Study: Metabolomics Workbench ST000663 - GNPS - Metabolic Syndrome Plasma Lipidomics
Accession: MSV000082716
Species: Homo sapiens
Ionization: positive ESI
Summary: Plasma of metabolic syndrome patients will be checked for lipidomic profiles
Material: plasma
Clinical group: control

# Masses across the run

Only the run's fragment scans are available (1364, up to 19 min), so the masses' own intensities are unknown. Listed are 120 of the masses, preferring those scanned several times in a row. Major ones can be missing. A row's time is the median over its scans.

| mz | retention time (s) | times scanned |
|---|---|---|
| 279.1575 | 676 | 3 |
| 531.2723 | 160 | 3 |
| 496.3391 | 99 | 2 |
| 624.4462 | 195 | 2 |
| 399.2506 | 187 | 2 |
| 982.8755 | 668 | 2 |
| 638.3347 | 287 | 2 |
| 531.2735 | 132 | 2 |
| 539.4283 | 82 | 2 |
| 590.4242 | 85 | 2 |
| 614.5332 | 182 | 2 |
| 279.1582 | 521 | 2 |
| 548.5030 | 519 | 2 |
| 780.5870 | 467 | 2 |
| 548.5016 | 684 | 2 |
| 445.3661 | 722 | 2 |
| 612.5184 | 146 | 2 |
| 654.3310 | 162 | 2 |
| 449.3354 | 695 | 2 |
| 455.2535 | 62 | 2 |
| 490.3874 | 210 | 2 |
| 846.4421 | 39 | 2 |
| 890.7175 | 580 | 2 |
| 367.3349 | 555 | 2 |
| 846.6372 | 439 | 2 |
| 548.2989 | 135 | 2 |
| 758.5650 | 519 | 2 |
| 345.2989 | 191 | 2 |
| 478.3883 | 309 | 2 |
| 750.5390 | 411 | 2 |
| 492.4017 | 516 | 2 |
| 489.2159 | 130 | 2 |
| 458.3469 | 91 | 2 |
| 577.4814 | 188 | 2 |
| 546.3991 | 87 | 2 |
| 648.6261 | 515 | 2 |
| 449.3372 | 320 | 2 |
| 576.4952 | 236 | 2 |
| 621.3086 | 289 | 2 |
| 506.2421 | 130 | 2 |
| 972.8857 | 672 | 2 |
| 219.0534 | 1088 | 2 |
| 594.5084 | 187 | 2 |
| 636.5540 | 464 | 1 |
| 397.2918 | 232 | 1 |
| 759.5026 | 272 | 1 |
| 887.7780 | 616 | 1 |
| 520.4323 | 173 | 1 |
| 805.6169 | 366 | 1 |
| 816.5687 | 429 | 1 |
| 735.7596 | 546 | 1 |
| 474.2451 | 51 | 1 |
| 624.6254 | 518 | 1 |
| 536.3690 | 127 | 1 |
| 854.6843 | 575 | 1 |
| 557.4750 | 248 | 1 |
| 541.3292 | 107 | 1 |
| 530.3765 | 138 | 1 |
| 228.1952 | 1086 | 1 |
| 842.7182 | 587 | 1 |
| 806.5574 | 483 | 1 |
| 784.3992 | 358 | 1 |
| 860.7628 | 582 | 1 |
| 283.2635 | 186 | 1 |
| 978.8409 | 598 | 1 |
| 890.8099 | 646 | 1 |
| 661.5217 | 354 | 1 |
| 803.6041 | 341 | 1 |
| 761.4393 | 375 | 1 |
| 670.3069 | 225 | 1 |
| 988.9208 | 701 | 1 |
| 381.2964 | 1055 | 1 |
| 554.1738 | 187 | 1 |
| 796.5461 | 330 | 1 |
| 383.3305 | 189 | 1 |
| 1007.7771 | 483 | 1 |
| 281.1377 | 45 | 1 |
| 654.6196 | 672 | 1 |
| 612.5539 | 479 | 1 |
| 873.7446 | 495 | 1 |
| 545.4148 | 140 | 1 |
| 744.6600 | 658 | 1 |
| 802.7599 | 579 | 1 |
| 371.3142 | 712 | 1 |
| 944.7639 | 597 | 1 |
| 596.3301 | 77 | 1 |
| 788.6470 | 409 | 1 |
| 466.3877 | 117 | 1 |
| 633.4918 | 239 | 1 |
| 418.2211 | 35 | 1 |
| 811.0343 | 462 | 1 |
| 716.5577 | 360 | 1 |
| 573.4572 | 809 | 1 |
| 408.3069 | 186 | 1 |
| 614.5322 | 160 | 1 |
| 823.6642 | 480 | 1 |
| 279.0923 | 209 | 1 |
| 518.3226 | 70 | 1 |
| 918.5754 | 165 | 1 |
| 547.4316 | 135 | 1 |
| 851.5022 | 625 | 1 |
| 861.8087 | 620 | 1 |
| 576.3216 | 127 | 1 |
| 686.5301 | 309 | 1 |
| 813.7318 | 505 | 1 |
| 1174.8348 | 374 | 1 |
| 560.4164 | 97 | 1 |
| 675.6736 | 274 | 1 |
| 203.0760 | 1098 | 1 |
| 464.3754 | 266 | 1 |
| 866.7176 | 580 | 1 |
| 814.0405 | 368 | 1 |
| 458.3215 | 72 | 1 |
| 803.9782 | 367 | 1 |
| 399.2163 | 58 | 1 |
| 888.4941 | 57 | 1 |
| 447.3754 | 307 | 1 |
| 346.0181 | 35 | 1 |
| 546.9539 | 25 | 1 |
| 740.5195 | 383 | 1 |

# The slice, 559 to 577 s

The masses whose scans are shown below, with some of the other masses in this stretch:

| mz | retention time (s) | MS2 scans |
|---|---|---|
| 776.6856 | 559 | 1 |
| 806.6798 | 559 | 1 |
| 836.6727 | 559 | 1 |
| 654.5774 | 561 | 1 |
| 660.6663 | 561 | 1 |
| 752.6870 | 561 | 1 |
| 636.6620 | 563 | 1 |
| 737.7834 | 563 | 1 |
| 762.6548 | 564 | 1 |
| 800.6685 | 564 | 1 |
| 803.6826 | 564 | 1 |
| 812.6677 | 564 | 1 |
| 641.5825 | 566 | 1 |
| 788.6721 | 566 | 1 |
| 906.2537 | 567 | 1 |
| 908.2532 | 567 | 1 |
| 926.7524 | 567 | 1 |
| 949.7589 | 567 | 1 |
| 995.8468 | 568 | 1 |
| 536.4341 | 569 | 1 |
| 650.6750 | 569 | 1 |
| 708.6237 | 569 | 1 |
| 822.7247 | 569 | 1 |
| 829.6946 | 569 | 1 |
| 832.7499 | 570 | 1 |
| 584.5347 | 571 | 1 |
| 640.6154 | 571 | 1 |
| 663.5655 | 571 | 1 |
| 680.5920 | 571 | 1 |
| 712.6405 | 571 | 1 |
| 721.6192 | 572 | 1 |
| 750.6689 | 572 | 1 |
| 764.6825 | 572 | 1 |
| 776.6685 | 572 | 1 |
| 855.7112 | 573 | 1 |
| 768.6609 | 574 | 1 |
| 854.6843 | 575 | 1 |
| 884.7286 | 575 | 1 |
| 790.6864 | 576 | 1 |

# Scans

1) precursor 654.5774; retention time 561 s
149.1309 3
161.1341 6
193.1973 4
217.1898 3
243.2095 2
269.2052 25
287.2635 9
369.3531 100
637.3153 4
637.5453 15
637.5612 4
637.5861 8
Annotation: C43H76NO3+; most likely C43H72O3 as [M+NH4]+. No structure assigned. Class: Steroids and steroid derivatives. A better scan would help confirm this.
Assigned peaks: 369.3531: C27H45+

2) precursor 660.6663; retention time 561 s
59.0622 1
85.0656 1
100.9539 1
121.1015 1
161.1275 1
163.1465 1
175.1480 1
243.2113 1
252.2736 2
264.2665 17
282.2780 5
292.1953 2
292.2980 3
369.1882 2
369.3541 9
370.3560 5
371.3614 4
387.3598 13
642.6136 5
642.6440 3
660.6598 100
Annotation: Small ions: 121.1015 C9H13+, 85.0656 C5H9O+. Formula: undetermined. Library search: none.

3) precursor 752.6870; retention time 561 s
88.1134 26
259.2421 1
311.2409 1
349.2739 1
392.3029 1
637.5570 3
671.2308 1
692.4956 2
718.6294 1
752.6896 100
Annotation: Tentative formulas, best first: C50H90NO3+ 0.76. If C50H90NO3+: assigned ions: 637.5570 C43H73O3+, 259.2421 C19H31+. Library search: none.

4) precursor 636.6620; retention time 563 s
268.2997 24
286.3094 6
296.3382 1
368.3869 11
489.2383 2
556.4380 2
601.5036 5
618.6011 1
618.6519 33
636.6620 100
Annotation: [M+H]+ of C42H85NO2; a weak lead is N-[(2S,3R)-3-hydroxyoctadecan-2-yl]tetracosanamide, CCCCCCCCCCCCCCCCCCCCCCCC(=O)NC(C)C(O)CCCCCCCCCCCCCCC or something close to it.
Assigned peaks: 268.2997: C18H38N+ | 286.3094: C18H40NO+ | 368.3869: C24H50NO+ | 618.6519: C42H84NO+ (H2O lost) | 636.6620: C42H86NO2+ precursor

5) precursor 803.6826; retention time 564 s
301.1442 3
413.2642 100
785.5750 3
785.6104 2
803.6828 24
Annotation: Ion formula C49H91N2O6+; adduct and structure open. This ion alone may not settle the call.
Assigned peaks: 413.2642: C21H37N2O6+ | 803.6828: C49H91N2O6+ precursor

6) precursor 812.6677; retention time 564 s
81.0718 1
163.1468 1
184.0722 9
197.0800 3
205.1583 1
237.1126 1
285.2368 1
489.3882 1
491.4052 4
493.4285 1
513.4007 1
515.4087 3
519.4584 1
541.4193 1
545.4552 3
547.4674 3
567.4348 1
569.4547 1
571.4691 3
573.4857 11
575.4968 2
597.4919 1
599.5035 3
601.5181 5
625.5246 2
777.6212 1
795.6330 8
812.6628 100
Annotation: Precursor ion composition C51H90NO6+; no structure assigned.
Assigned peaks: 197.0800: C10H13O4+ | 205.1583: C14H21O+ | 237.1126: C13H17O4+ | 515.4087: C33H55O4+ | 519.4584: C37H59O+ | 545.4552: C35H61O4+ | 569.4547: C37H61O4+ | 571.4691: C37H63O4+ | 573.4857: C37H65O4+ | 597.4919: C39H65O4+ | 599.5035: C39H67O4+ | 601.5181: C39H69O4+ | 625.5246: C41H69O4+ (C10H21NO2 lost)

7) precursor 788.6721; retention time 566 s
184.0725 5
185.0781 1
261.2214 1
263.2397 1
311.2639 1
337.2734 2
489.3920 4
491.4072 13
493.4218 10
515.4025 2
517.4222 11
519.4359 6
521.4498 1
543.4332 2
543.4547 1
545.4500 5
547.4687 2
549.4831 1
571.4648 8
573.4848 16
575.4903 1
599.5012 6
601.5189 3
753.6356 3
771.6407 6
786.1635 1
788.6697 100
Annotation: The ion is best explained as C49H90NO6+.
Assigned peaks: 261.2214: C18H29O+ | 337.2734: C21H37O3+ | 489.3920: C31H53O4+ | 491.4072: C31H55O4+ | 517.4222: C33H57O4+ | 543.4332: C34H57NO4+• | 547.4687: C35H63O4+ | 573.4848: C37H65O4+ | 599.5012: C39H67O4+ (C10H23NO2 lost) | 601.5189: C39H69O4+ (C10H21NO2 lost) | 753.6356: C49H85O5+ (H2O + NH3 lost) | 788.6697: C49H90NO6+ precursor

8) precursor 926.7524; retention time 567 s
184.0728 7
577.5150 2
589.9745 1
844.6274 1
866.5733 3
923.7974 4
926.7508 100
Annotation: Fragments are those of a phosphatidylcholine. Mass fits PC 46:2, C54H104NO8P, as [M+H]+. Sum composition; the individual chains are not resolved.
Assigned peaks: 184.0728: C5H15NO4P+ | 926.7508: C54H105NO8P+ precursor

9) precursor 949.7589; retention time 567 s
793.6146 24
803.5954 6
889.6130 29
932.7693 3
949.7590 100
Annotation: Tentative composition C59H101N2O7+. This ion alone may not settle the call.

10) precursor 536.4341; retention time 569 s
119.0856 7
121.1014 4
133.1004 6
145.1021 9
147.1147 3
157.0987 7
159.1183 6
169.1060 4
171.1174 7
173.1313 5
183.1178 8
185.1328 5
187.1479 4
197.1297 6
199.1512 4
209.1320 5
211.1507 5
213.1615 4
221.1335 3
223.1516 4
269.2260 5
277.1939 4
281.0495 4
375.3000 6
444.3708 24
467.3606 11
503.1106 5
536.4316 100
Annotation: Small ions: 171.1174 C13H15+, 159.1183 C12H15+, 145.1021 C11H13+, 121.1014 C9H13+, 119.0856 C9H11+. Formula: undetermined. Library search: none.

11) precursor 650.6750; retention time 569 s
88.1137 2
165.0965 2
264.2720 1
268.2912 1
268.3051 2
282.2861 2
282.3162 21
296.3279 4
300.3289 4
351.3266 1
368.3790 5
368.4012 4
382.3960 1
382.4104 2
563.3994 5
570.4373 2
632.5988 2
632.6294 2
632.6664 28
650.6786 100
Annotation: Tentative composition C43H88NO2+. A better scan would help confirm this.
Assigned peaks: 282.3162: C19H40N+ | 632.6664: C43H86NO+ (H2O lost) | 650.6786: C43H88NO2+ precursor

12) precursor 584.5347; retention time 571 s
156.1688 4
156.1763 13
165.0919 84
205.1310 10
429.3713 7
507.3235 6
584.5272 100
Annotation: Tentative formulas, best first: C39H70NO2+ 0.49. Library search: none.

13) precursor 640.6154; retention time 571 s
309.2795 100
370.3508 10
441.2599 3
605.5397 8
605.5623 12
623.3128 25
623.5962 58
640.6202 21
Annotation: Losses from the precursor: NH3 to 623.5962. Tentative formulas, best first: C40H82NO4+ 0.12. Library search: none.

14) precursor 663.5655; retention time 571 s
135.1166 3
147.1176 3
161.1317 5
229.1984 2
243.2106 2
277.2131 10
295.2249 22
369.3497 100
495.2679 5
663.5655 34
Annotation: C45H75O3+; most likely C45H74O3 as [M+H]+. No structure assigned. Class: Steroids and steroid derivatives.
Assigned peaks: 161.1317: C12H17+ | 295.2249: C18H31O3+ | 369.3497: C27H45+ | 663.5655: C45H75O3+ precursor
Chance of each structure for C45H74O3 [M+H]+: CCCCCc1oc(CCCCCCC(=O)OC2CCC3(C)C(=CCC4C3CCC3(C)C(C(C)CCCC(C)C)CCC43)C2)c(C)c1C: 0.14 | other: 0.86

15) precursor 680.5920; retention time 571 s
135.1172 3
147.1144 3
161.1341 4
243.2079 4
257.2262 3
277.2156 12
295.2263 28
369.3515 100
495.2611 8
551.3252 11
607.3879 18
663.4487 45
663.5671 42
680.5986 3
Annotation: Elutes with scan 14, and the two masses fit one molecule, C45H74O3, as [M+H]+ there and [M+NH4]+ here. The ion is then C45H78NO3+.
Assigned peaks: 277.2156: C18H29O2+ | 295.2263: C18H31O3+ | 369.3515: C27H45+ | 663.5671: C45H75O3+ (NH3 lost) | 680.5986: C45H78NO3+ precursor

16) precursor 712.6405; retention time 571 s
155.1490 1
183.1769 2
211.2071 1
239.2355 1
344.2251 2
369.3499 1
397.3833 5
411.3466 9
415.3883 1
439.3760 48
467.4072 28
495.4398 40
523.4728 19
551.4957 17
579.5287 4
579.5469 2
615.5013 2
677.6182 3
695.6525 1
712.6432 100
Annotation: Ion formula C43H86NO6+; adduct and structure open.
Assigned peaks: 411.3466: C25H47O4+ | 439.3760: C27H51O4+ | 467.4072: C29H55O4+ | 495.4398: C31H59O4+ | 523.4728: C33H63O4+ (C10H23NO2 lost) | 712.6432: C43H86NO6+ precursor

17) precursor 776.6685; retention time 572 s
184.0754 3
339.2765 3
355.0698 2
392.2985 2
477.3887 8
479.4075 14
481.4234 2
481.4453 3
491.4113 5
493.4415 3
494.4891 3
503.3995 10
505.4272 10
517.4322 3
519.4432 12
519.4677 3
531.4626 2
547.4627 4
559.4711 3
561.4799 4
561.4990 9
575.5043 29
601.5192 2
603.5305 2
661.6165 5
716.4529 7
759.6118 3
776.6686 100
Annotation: Precursor ion composition C48H90NO6+; no structure assigned.
Assigned peaks: 184.0754: C12H10NO+ | 392.2985: C20H42NO6+ | 479.4075: C30H55O4+ | 481.4234: C30H57O4+ | 491.4113: C31H55O4+ | 494.4891: C36H62+• | 503.3995: C31H53NO4+• | 505.4272: C32H57O4+ | 519.4432: C33H59O4+ | 531.4626: C31H63O6+ | 547.4627: C34H61NO4+• | 559.4711: C36H63O4+ | 561.4799: C35H63NO4+• | 575.5043: C37H67O4+ | 601.5192: C39H69O4+ (C9H21NO2 lost) | 776.6686: C48H90NO6+ precursor

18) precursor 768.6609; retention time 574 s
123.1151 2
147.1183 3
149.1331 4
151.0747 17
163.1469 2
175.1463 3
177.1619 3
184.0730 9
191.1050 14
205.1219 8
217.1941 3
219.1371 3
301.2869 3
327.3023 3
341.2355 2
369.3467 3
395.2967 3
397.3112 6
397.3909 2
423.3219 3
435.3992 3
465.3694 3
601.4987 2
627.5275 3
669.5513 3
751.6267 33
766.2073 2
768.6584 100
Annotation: Small ions: 149.1331 C11H17+, 147.1183 C11H15+. Formula: undetermined. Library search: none.

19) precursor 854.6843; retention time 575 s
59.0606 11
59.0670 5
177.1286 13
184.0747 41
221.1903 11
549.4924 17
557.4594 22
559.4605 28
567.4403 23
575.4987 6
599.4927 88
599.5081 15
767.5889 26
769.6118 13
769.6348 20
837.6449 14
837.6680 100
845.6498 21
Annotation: Losses from the precursor: NH3 to 837.6680. Small ions: 59.0606 C2H7N2+. Formula: undetermined. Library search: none.

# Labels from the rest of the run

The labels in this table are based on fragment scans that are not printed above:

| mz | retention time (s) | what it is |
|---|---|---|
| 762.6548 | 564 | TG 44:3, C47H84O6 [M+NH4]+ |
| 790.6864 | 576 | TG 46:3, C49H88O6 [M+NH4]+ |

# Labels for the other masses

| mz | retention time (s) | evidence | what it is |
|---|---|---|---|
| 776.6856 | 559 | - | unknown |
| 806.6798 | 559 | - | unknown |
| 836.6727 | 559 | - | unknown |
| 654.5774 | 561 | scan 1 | probably C43H72O3 [M+NH4]+ |
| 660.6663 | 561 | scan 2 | unknown |
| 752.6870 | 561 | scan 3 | unknown |
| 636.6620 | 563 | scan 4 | tentatively N-[(2S,3R)-3-hydroxyoctadecan-2-yl]tetracosanamide or an isomer, C42H85NO2 [M+H]+ |
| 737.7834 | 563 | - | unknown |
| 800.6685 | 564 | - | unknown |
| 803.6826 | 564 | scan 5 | probably C49H91N2O6+ |
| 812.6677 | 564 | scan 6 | C51H90NO6+ |
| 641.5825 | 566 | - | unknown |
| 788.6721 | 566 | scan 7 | C49H90NO6+ |
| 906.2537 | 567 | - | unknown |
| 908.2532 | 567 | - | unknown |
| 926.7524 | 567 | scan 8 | PC 46:2, C54H104NO8P [M+H]+ |
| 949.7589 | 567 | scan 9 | tentatively C59H101N2O7+ |
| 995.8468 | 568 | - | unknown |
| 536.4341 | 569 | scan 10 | unknown |
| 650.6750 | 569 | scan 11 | tentatively C43H88NO2+ |
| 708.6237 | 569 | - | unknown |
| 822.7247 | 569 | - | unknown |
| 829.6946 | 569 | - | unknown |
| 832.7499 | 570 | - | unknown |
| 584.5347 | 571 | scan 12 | unknown |
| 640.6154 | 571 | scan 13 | unknown |
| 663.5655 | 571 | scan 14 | probably C45H74O3 [M+H]+ |
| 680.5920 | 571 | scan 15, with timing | probably [M+NH4]+ of the molecule that gives 663.5655 (C45H74O3) |
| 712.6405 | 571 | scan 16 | C43H86NO6+ |
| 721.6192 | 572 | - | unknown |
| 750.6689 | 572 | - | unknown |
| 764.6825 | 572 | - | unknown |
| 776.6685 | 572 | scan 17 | C48H90NO6+ |
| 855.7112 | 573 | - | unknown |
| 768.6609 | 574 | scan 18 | unknown |
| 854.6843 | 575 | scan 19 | unknown |
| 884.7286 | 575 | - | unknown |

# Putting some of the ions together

- At 571 s, 2 masses probably come from one molecule, C45H74O3: 663.5655 [M+H]+ and 680.5920 [M+NH4]+.